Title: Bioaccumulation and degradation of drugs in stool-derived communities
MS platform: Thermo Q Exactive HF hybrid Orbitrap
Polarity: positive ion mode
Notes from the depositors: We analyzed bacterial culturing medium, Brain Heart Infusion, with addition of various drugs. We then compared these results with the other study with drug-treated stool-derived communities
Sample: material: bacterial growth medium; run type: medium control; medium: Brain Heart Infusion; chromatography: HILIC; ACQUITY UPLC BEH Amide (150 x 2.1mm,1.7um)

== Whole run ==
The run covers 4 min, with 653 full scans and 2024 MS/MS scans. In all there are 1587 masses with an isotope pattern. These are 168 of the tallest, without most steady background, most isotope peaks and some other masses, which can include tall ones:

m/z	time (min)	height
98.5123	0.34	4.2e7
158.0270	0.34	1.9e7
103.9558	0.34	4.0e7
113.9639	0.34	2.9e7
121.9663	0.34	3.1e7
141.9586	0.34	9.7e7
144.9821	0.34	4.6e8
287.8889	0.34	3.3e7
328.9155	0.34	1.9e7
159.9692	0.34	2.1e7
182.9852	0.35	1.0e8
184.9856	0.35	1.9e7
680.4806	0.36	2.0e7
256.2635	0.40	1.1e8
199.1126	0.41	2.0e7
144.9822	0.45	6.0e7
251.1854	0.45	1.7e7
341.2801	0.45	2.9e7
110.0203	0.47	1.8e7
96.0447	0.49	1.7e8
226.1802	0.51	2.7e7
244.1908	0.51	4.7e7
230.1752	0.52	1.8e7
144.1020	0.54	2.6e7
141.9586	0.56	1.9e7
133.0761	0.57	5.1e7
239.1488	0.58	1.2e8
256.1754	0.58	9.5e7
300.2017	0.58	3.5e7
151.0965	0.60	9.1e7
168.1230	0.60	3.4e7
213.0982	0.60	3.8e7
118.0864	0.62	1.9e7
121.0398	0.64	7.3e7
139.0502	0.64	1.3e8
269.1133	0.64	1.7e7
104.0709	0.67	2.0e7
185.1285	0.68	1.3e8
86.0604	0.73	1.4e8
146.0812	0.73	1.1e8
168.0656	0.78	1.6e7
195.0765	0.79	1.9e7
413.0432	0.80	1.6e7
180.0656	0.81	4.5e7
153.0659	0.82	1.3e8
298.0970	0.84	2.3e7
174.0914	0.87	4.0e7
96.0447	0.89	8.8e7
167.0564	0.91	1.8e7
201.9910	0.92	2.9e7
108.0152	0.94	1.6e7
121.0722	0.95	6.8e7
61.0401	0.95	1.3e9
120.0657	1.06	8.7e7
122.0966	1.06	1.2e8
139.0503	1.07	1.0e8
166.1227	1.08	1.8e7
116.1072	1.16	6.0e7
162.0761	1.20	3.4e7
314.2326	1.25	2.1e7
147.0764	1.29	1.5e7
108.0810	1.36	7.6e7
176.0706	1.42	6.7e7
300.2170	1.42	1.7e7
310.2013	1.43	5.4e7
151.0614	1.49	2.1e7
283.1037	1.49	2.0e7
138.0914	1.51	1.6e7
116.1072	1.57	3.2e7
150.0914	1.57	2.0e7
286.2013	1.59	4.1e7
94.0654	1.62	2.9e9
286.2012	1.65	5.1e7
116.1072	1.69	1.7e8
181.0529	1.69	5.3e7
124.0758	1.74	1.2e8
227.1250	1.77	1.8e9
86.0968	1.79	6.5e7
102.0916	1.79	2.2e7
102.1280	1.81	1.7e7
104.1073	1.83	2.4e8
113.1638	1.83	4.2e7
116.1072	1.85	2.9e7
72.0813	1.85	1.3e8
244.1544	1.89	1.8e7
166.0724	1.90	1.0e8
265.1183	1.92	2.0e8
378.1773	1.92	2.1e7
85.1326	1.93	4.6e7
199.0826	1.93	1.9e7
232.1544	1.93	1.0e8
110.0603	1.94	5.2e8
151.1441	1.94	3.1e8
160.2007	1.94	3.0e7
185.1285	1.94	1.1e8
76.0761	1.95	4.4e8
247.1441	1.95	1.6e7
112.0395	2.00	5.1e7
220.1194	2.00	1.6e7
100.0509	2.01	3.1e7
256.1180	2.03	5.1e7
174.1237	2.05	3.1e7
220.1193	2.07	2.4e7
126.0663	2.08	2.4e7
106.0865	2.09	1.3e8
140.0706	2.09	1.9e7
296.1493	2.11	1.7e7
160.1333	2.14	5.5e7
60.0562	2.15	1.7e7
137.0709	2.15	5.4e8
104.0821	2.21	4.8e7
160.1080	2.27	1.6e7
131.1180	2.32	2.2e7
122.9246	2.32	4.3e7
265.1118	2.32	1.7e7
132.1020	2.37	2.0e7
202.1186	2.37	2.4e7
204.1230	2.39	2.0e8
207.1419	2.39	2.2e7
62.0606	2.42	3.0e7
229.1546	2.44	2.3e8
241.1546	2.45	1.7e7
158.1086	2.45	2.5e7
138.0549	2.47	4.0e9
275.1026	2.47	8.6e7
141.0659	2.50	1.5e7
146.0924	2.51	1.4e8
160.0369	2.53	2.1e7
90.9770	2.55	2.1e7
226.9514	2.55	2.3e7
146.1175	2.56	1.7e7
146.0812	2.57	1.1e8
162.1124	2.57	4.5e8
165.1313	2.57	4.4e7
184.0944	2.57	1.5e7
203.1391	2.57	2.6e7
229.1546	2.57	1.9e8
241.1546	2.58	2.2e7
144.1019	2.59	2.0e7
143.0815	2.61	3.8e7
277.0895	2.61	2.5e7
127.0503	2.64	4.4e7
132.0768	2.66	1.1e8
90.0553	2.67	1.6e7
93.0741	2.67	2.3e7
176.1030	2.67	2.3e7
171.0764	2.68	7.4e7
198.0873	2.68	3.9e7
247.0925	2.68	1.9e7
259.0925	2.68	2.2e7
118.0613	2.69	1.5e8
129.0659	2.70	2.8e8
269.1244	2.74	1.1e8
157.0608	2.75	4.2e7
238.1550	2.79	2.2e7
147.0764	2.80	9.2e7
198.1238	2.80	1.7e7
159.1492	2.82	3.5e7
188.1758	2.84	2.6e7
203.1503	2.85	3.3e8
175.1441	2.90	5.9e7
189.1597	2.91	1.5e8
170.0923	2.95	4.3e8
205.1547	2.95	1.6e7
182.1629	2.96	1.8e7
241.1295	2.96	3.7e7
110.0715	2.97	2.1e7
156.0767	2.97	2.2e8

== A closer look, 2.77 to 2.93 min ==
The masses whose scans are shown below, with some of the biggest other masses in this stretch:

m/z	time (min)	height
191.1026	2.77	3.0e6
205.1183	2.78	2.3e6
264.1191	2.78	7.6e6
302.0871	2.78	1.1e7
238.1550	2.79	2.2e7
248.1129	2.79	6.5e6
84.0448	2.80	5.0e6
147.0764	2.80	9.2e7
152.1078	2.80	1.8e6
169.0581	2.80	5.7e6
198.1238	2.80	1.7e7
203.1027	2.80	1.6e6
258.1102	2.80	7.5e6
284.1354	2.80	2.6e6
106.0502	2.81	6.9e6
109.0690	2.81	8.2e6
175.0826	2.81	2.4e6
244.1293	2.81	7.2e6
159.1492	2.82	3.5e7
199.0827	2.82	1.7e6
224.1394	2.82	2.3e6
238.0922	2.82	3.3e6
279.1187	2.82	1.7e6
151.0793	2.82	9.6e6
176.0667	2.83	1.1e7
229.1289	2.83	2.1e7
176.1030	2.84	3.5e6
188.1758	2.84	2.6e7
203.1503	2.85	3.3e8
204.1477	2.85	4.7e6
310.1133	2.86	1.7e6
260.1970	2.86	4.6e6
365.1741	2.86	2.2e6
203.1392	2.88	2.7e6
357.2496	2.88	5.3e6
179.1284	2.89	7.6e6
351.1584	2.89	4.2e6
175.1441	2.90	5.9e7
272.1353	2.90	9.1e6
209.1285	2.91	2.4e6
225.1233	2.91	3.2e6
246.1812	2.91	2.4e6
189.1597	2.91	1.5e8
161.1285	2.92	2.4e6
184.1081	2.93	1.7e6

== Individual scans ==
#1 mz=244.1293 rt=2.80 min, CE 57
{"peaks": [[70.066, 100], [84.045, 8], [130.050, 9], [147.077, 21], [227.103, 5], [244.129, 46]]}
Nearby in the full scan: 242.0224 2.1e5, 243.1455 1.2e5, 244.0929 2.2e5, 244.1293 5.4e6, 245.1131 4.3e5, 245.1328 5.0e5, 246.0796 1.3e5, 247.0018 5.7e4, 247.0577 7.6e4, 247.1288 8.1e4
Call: [M+H]+ of C10H17N3O4; probably Pro-Gln, NC(=O)CCC(NC(=O)C1CCCN1)C(=O)O or a near isomer.
Fragment ions: 70.066 = C4H8N+ loss of C6H10N2O4; 84.045 = C4H6NO+ loss of C6H12N2O3; 130.050 = C5H8NO3+ loss of C5H10N2O; 147.077 = C5H11N2O3+ loss of C5H7NO; 227.103 = C10H15N2O4+ loss of NH3; 244.129 = C10H18N3O4+ (precursor)

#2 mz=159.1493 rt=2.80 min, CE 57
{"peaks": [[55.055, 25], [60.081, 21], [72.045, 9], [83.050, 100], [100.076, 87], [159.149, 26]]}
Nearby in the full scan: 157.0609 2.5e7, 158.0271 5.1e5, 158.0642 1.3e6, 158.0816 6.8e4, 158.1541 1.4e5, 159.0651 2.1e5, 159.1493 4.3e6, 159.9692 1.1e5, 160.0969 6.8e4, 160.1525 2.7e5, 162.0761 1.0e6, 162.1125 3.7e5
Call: Ion formula C8H19N2O+; adduct and structure open.
Fragment ions: 55.055 = C4H7+ loss of C4H12N2O; 60.081 = C3H10N+ loss of C5H9NO; 72.045 = C3H6NO+ loss of C5H13N; 83.050 = C5H7O+; 100.076 = C5H10NO+ loss of C3H9N; 159.149 = C8H19N2O+ (precursor)
Ranked candidates for C8H19N2O [M]+: 7% (5-amino-5-oxopentyl)-trimethylazanium, C[N+](C)(C)CCCCC(N)=O; 4% (5-amino-5-oxopentan-2-yl)-trimethylazanium, CC(CCC(N)=O)[N+](C)(C)C; 3% CC(CC(N)=O)C[N+](C)(C)C (in silico); 86% other

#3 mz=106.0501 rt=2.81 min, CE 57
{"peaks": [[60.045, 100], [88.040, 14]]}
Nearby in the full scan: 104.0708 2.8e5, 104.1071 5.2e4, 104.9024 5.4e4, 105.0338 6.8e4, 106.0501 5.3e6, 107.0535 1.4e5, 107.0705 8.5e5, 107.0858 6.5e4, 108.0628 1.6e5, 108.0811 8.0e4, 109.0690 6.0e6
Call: SERINE, NC(CO)C(=O)O; C3H7NO3, [M+H]+. No standard was run. Class: Carboxylic acids and derivatives.
Fragment ions: 60.045 = C2H6NO+ loss of CH2O2; 88.040 = C3H6NO2+ loss of H2O
Ranked candidates for C3H7NO3 [M+H]+: 92% SERINE, NC(CO)C(=O)O; 8% other

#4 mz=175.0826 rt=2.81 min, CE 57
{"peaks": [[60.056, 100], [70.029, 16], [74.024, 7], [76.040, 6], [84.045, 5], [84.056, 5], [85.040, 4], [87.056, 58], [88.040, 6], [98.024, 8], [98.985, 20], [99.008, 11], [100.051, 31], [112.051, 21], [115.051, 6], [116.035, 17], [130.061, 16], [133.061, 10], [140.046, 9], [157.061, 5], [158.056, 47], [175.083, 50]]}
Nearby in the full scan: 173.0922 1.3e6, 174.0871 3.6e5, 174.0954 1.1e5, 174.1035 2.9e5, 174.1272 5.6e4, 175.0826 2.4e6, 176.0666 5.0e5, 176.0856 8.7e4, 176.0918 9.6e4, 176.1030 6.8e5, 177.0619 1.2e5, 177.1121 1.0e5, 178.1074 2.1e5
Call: C5H11N4O3+; most likely C5H10N4O3 as [M+H]+. No structure assigned. Class: Carboxylic acids and derivatives.
Fragment ions: 70.029 = C3H4NO+ loss of C2H7N3O2; 74.024 = C2H4NO2+ loss of C3H7N3O; 76.040 = C2H6NO2+ loss of C3H5N3O; 84.045 = C4H6NO+ loss of CH5N3O2; 84.056 = C3H6N3+ loss of C2H5NO3; 85.040 = C3H5N2O+ loss of C2H6N2O2; 87.056 = C3H7N2O+ loss of C2H4N2O2; 88.040 = C3H6NO2+ loss of C2H5N3O; 98.024 = C4H4NO2+ loss of CH7N3O; 100.051 = C3H6N3O+ loss of C2H5NO2; 112.051 = C4H6N3O+ loss of CH5NO2; 115.051 = C4H7N2O2+ loss of CH4N2O; 116.035 = C4H6NO3+ loss of CH5N3; 130.061 = C4H8N3O2+ loss of CH3NO; 133.061 = C4H9N2O3+ loss of CH2N2; 140.046 = C5H6N3O2+ loss of H2O + NH3; 158.056 = C5H8N3O3+ loss of NH3; 175.083 = C5H11N4O3+ (precursor)
Ranked candidates for C5H10N4O3 [M+H]+: 14% N=C(N)NC(CC(N)=O)C(=O)O (in silico); 8% N=C(N)NC(=O)CC(N)C(=O)O (in silico); 78% other

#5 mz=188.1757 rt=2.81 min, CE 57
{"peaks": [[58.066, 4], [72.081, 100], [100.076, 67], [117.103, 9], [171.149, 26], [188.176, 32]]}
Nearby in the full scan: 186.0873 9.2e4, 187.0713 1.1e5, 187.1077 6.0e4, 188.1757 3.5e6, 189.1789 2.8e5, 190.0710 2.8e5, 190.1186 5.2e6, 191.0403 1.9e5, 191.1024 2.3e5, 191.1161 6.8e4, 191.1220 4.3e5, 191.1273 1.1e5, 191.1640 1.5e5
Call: C9H21N3O, seen as [M+H]+. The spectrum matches N1-Acetylspermidine, CC(=O)NCCCNCCCCN (MSI level 2).
Fragment ions: 58.066 = C3H8N+ loss of C6H14N2O; 72.081 = C4H10N+ from *CCCCN; 100.076 = C5H10NO+ from *CCCNC(C)=O; 117.103 = C5H13N2O+ from *NCCCNC(C)=O; 171.149 = C9H19N2O+ loss of NH3; 188.176 = C9H22N3O+ (precursor)

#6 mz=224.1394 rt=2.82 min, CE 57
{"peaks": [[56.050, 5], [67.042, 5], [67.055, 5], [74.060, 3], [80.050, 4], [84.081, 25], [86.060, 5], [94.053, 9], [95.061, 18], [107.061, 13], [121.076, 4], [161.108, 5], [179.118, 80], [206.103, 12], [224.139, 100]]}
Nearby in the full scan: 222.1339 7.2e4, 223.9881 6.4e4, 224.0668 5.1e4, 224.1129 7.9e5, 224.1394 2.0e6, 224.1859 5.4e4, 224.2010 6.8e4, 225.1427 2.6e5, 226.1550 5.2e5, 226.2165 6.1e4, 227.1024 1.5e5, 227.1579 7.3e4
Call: Best ion formula, uncertain: C11H18N3O2+.
Fragment ions: 56.050 = C3H6N+ loss of C8H12N2O2; 67.055 = C5H7+ loss of C6H11N3O2; 74.060 = C3H8NO+ loss of C8H10N2O; 80.050 = C5H6N+ loss of C6H12N2O2; 84.081 = C5H10N+ loss of C6H8N2O2; 86.060 = C4H8NO+ loss of C7H10N2O; 94.053 = C5H6N2+•; 95.061 = C5H7N2+ loss of C6H11NO2; 107.061 = C6H7N2+ loss of C5H11NO2; 121.076 = C7H9N2+ loss of C4H9NO2; 161.108 = C10H13N2+ loss of CH5NO2; 179.118 = C10H15N2O+ loss of CH3NO; 224.139 = C11H18N3O2+ (precursor)

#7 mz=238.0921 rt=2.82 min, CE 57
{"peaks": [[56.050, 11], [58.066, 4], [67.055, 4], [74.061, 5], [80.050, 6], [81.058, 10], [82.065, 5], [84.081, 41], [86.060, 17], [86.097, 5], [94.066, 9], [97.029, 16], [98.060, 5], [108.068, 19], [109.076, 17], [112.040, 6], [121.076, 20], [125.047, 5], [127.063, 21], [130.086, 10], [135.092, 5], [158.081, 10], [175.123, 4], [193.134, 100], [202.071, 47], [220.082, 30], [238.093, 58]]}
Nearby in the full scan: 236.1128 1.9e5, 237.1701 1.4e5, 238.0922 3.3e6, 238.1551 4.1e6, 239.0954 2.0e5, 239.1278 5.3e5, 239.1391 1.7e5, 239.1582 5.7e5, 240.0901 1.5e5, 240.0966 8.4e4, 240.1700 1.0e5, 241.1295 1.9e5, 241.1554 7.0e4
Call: Best ion formula, uncertain: C8H16NO7+. This spectrum alone may not be enough to confirm it. The spectrum may be mixed.
Fragment ions: 56.050 = C3H6N+ loss of C5H10O7; 58.066 = C3H8N+ loss of C5H8O7; 67.055 = C5H7+ loss of C3H9NO7; 74.061 = C3H8NO+ loss of C5H8O6; 80.050 = C5H6N+; 82.065 = C5H8N+ loss of C3H8O7; 84.081 = C5H10N+ loss of C3H6O7; 86.060 = C4H8NO+ loss of C4H8O6; 86.097 = C5H12N+ loss of C3H4O7; 94.066 = C6H8N+; 97.029 = C5H5O2+; 98.060 = C5H8NO+ loss of C3H8O6; 112.040 = C5H6NO2+; 130.086 = C6H12NO2+ loss of C2H4O5; 158.081 = C7H12NO3+ loss of CH4O4; 202.071 = C8H12NO5+ loss of 2 H2O; 220.082 = C8H14NO6+ loss of H2O; 238.093 = C8H16NO7+ (precursor)

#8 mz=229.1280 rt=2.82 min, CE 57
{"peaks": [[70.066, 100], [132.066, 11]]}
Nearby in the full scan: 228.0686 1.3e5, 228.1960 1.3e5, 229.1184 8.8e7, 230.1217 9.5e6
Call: Fragments with one fitting formula: 132.066 C5H10NO3+, 70.066 C4H8N+. Commonly read as 70.066 (proline immonium), though other structures fit. The spectrum may be mixed.

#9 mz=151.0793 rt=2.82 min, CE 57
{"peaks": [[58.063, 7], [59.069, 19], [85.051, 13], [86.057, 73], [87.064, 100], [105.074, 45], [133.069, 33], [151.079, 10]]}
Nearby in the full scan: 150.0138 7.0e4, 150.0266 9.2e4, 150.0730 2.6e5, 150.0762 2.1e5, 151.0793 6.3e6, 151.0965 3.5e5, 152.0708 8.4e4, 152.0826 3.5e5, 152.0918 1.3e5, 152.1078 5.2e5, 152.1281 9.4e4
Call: Neutral losses: H2O to 133.069, CH2O2 to 105.074, CH2O2 + H2O to 87.064.

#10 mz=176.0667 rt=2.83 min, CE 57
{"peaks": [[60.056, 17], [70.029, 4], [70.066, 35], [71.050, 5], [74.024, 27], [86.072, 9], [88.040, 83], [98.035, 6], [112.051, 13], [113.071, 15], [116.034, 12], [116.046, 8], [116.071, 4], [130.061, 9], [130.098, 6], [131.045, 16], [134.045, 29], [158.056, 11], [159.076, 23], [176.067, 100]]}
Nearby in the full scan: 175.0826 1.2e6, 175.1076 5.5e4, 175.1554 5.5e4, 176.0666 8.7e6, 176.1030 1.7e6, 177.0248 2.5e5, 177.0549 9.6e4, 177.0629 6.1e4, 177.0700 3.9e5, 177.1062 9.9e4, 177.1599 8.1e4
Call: Tentatively Guanidinosuccinate, N=C(N)NC(CC(=O)O)C(=O)O (C5H9N3O4, [M+H]+).
Fragment ions: 70.029 = C3H4NO+ loss of C2H6N2O3; 70.066 = C4H8N+ loss of CH2N2O4; 71.050 = C4H7O+ loss of CH3N3O3; 74.024 = C2H4NO2+ loss of C3H6N2O2; 86.072 = C3H8N3+ loss of C2H2O4; 88.040 = C3H6NO2+ loss of C2H4N2O2; 98.035 = C3H4N3O+ loss of C2H6O3; 112.051 = C4H6N3O+ loss of CH2O2 + H2O; 116.034 = C4H6NO3+ loss of CH4N2O; 116.046 = C3H6N3O2+ loss of C2H4O2; 130.061 = C4H8N3O2+ loss of CH2O2; 131.045 = C4H7N2O3+ loss of CH3NO; 134.045 = C4H8NO4+ loss of CH2N2; 158.056 = C5H8N3O3+ loss of H2O; 176.067 = C5H10N3O4+ (precursor)
Ranked candidates for C5H9N3O4 [M+H]+: 68% Guanidinosuccinate, N=C(N)NC(CC(=O)O)C(=O)O; 32% other

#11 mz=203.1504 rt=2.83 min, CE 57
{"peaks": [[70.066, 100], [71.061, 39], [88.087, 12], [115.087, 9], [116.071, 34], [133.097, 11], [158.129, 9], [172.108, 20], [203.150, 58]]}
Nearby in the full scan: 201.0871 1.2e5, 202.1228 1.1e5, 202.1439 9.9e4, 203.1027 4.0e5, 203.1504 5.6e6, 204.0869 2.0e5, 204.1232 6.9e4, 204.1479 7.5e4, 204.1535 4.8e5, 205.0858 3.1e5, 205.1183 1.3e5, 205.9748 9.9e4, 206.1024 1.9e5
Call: Neutral formula C8H18N4O2 ([M+H]+); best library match Symmetric dimethylarginine, SMILES CN=C(NC)NCCCC(N)C(=O)O.
Fragment ions: 70.066 = C4H8N+ loss of C4H11N3O2; 71.061 = C3H7N2+ loss of C5H12N2O2; 88.087 = C3H10N3+ loss of C5H9NO2; 115.087 = C5H11N2O+ loss of C3H8N2O; 116.071 = C5H10NO2+ from *CCCC(N)C(=O)O; 133.097 = C5H13N2O2+ from *NCCCC(N)C(=O)O; 158.129 = C7H16N3O+ loss of CH3NO; 172.108 = C7H14N3O2+ loss of CH5N; 203.150 = C8H19N4O2+ (precursor)

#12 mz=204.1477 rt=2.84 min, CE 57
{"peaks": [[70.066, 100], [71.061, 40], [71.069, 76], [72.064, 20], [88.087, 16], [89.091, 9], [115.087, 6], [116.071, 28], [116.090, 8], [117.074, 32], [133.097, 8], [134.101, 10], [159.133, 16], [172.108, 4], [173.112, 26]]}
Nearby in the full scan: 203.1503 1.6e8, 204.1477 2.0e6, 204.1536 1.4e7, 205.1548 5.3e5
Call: Fragments with one fitting formula: 133.097 C5H13N2O2+, 88.087 C3H10N3+, 71.061 C3H7N2+, 70.066 C4H8N+. Commonly read as 70.066 (proline immonium), though other structures fit. The spectrum may be mixed.

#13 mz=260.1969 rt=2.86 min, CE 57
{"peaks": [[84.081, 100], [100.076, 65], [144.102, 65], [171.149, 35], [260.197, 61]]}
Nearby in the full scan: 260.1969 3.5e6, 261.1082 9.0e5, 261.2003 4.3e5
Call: C12H26N3O3+; most likely C12H25N3O3 as [M+H]+. No structure assigned.
Fragment ions: 84.081 = C5H10N+ loss of C7H16N2O3; 100.076 = C5H10NO+ loss of C7H16N2O2; 144.102 = C7H14NO2+ loss of C5H12N2O; 171.149 = C9H19N2O+ loss of C3H7NO2; 260.197 = C12H26N3O3+ (precursor)
Ranked candidates for C12H25N3O3 [M+H]+: 22% CC(=O)NCCCNCCCCNCCC(=O)O (in silico); 78% other

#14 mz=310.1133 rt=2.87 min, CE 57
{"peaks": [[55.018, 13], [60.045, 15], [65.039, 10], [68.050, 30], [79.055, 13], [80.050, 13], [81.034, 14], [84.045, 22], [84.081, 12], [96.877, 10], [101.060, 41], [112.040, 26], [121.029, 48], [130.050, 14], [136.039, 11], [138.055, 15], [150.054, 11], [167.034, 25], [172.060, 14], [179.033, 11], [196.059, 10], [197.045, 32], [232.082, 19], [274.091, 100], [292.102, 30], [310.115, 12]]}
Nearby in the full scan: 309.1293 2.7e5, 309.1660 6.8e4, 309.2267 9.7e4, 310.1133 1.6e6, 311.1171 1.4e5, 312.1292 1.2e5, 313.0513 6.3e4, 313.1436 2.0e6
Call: Ion formula C11H20NO9+; adduct and structure open. Class: Organooxygen compounds.
Fragment ions: 55.018 = C3H3O+; 60.045 = C2H6NO+; 65.039 = C5H5+; 68.050 = C4H6N+; 79.055 = C6H7+; 80.050 = C5H6N+; 81.034 = C5H5O+; 84.045 = C4H6NO+; 84.081 = C5H10N+; 101.060 = C5H9O2+; 112.040 = C5H6NO2+ loss of C6H14O7; 121.029 = C7H5O2+; 130.050 = C5H8NO3+ loss of C6H12O6; 136.039 = C7H6NO2+; 138.055 = C7H8NO2+; 167.034 = C8H7O4+; 172.060 = C7H10NO4+ loss of C4H10O5; 179.033 = C9H7O4+; 197.045 = C9H9O5+; 232.082 = C9H14NO6+ loss of C2H6O3; 310.115 = C11H20NO9+ (precursor)

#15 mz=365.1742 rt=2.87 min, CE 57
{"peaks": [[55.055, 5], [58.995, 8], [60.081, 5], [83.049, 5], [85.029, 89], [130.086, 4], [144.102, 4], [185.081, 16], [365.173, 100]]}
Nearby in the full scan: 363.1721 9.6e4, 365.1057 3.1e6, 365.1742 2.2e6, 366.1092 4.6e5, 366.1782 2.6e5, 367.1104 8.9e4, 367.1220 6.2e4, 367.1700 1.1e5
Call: C15H29N2O6S+; most likely C15H28N2O6S as [M+H]+. No structure assigned. The spectrum may be mixed.
Fragment ions: 55.055 = C4H7+; 58.995 = C2H3S+; 60.081 = C3H10N+; 83.049 = C5H7O+; 85.029 = C4H5O2+; 130.086 = C6H12NO2+; 144.102 = C7H14NO2+; 185.081 = C9H13O4+ loss of C6H16N2O2S; 365.173 = C15H29N2O6S+ (precursor)
Ranked candidates for C15H28N2O6S [M+H]+: 12% CC(SCC(N)C(=O)O)C(C)C(=O)OC(CC(=O)[O-])C[N+](C)(C)C (in silico); 88% other

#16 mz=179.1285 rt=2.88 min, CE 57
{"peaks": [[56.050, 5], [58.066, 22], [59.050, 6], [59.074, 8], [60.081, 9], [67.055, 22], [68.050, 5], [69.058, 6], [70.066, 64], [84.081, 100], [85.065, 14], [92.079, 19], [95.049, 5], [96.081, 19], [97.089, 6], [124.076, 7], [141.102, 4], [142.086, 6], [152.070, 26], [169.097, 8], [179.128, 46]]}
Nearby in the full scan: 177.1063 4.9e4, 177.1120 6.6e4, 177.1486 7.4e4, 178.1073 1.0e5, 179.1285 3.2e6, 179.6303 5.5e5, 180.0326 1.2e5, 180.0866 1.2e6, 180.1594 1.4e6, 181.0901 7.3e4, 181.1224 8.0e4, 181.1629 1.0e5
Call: Reads as multiply charged ion. Another ion of the same compound would help confirm this.

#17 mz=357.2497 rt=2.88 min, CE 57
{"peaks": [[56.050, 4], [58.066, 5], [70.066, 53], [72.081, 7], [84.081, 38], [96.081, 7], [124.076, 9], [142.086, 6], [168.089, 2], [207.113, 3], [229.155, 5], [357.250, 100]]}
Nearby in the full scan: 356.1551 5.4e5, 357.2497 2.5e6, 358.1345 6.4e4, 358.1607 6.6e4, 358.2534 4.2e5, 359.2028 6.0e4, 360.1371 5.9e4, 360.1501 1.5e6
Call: C17H33N4O4+; most likely C17H32N4O4 as [M+H]+. No structure assigned. This spectrum alone may not be enough to confirm it.
Fragment ions: 56.050 = C3H6N+; 58.066 = C3H8N+; 70.066 = C4H8N+; 72.081 = C4H10N+; 84.081 = C5H10N+; 96.081 = C6H10N+; 124.076 = C7H10NO+; 142.086 = C7H12NO2+; 229.155 = C11H21N2O3+ loss of C6H12N2O; 357.250 = C17H33N4O4+ (precursor)

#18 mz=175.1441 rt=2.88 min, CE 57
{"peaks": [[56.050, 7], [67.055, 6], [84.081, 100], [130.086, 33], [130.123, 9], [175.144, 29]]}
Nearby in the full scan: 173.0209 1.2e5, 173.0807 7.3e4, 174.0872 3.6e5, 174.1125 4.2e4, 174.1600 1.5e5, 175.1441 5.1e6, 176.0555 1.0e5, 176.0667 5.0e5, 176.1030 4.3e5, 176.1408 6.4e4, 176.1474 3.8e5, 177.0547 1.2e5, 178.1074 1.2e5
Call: Level 2: N6,N6-Dimethyllysine | C8H18N2O2 | [M+H]+ | CN(C)CCCCC(N)C(=O)O No standard was run, so an isomer is possible.
Fragment ions: 56.050 = C3H6N+ loss of C5H13NO2; 67.055 = C5H7+; 84.081 = C5H10N+ loss of C3H9NO2; 130.086 = C6H12NO2+ loss of C2H7N; 130.123 = C7H16NO+ loss of CH3NO; 175.144 = C8H19N2O2+ (precursor)

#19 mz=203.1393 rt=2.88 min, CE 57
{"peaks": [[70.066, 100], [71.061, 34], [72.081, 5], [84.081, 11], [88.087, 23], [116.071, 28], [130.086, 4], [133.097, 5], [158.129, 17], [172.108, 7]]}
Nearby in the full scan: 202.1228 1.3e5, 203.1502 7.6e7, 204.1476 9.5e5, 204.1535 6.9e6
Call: C9H19N2O3+; most likely C9H18N2O3 as [M+H]+. No structure assigned. Class: Carboxylic acids and derivatives.
Fragment ions: 70.066 = C4H8N+ loss of C5H11NO3; 71.061 = C3H7N2+ loss of C6H12O3; 72.081 = C4H10N+ loss of C5H9NO3; 84.081 = C5H10N+ loss of C4H9NO3; 116.071 = C5H10NO2+ loss of C4H9NO; 130.086 = C6H12NO2+ loss of C3H7NO; 133.097 = C5H13N2O2+ loss of C4H6O

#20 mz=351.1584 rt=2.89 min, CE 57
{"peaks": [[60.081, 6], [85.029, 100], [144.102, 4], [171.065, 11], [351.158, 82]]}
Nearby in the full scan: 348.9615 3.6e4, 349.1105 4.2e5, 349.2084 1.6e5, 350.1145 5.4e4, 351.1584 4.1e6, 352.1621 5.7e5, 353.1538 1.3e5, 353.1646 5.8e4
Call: Best ion formula, uncertain: C14H27N2O6S+.
Fragment ions: 60.081 = C3H10N+; 85.029 = C4H5O2+; 144.102 = C7H14NO2+; 171.065 = C8H11O4+ loss of C6H16N2O2S; 351.158 = C14H27N2O6S+ (precursor)
Ranked candidates for C14H26N2O6S [M+H]+: 12% CC(CC(=O)OC(CC(=O)[O-])C[N+](C)(C)C)SCC(N)C(=O)O (in silico); 88% other

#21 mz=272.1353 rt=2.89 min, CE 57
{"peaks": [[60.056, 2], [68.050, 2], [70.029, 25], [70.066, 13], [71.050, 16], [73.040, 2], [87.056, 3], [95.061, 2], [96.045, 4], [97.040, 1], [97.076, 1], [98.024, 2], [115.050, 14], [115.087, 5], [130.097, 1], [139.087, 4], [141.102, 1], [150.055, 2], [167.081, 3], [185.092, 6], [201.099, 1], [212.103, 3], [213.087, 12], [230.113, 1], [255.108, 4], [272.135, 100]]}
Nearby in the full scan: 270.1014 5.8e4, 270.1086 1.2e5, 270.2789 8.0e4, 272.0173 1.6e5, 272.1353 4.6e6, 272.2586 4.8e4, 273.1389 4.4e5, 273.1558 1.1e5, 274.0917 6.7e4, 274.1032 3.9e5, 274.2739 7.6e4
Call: C10H18N5O4+; most likely C10H17N5O4 as [M+H]+. No structure assigned.
Fragment ions: 68.050 = C4H6N+; 70.029 = C3H4NO+; 70.066 = C4H8N+; 71.050 = C4H7O+; 73.040 = C2H5N2O+ loss of C8H13N3O3; 87.056 = C3H7N2O+ loss of C7H11N3O3; 95.061 = C5H7N2+ loss of C5H11N3O4; 96.045 = C5H6NO+ loss of C5H12N4O3; 97.040 = C4H5N2O+ loss of C6H13N3O3; 97.076 = C5H9N2+ loss of C5H9N3O4; 98.024 = C4H4NO2+ loss of C6H14N4O2; 115.050 = C4H7N2O2+ loss of C6H11N3O2; 115.087 = C5H11N2O+ loss of C5H7N3O3; 130.097 = C5H12N3O+ loss of C5H6N2O3; 139.087 = C7H11N2O+ loss of C3H7N3O3; 141.102 = C7H13N2O+ loss of C3H5N3O3; 150.055 = C8H8NO2+ loss of C2H10N4O2; 167.081 = C8H11N2O2+ loss of C2H7N3O2; 185.092 = C8H13N2O3+ loss of C2H5N3O; 201.099 = C7H13N4O3+ loss of C3H5NO; 212.103 = C9H14N3O3+ loss of CH4N2O; 213.087 = C9H13N2O4+ loss of CH5N3; 230.113 = C9H16N3O4+ loss of CH2N2; 272.135 = C10H18N5O4+ (precursor)

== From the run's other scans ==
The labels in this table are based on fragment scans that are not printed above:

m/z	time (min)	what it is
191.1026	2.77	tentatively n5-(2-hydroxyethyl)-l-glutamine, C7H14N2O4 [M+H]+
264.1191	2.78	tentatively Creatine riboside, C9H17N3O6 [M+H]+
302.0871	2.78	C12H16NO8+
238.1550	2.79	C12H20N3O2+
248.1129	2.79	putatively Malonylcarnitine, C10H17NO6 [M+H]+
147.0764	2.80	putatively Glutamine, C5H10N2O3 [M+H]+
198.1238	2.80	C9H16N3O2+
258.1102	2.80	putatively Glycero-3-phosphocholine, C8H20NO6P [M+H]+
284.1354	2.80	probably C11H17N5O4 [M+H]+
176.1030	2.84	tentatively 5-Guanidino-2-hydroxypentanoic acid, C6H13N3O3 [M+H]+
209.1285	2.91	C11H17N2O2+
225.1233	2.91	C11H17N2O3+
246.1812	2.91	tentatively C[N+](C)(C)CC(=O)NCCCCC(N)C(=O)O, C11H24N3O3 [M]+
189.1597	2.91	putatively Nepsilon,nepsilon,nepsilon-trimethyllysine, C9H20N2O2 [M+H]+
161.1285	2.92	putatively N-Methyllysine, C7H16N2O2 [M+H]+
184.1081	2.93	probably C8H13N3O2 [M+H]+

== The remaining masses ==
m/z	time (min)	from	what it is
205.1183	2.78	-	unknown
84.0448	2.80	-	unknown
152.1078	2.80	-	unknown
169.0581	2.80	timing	probably [M+Na]+ of the molecule that gives 147.0764 (putatively Glutamine)
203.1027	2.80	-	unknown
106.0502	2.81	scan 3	SERINE, C3H7NO3 [M+H]+
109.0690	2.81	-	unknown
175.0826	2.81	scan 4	probably C5H10N4O3 [M+H]+
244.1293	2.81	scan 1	likely Pro-Gln or an isomer, C10H17N3O4 [M+H]+
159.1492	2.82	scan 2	C8H19N2O+
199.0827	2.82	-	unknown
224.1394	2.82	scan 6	tentatively C11H18N3O2+
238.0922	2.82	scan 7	tentatively C8H16NO7+ (the spectrum may be mixed)
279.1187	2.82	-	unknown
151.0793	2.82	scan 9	unknown
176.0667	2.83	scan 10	tentatively Guanidinosuccinate, C5H9N3O4 [M+H]+
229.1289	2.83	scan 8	unknown
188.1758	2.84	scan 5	putatively N1-Acetylspermidine, C9H21N3O [M+H]+
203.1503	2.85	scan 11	putatively Symmetric dimethylarginine, C8H18N4O2 [M+H]+
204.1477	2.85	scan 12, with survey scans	probably an isotope peak of 203.1503
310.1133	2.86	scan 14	C11H20NO9+
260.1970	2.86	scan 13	probably C12H25N3O3 [M+H]+
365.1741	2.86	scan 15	probably C15H28N2O6S [M+H]+ (the spectrum may be mixed)
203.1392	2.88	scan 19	probably C9H18N2O3 [M+H]+
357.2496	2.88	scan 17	probably C17H32N4O4 [M+H]+
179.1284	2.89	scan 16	probably a multiply charged ion
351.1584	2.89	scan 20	tentatively C14H27N2O6S+
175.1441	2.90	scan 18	putatively N6,N6-Dimethyllysine, C8H18N2O2 [M+H]+
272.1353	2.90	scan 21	probably C10H17N5O4 [M+H]+

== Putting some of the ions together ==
- At 2.80 min, 2 masses probably come from one molecule, putatively Glutamine (C5H10N2O3): 147.0764 [M+H]+ and 169.0581 [M+Na]+.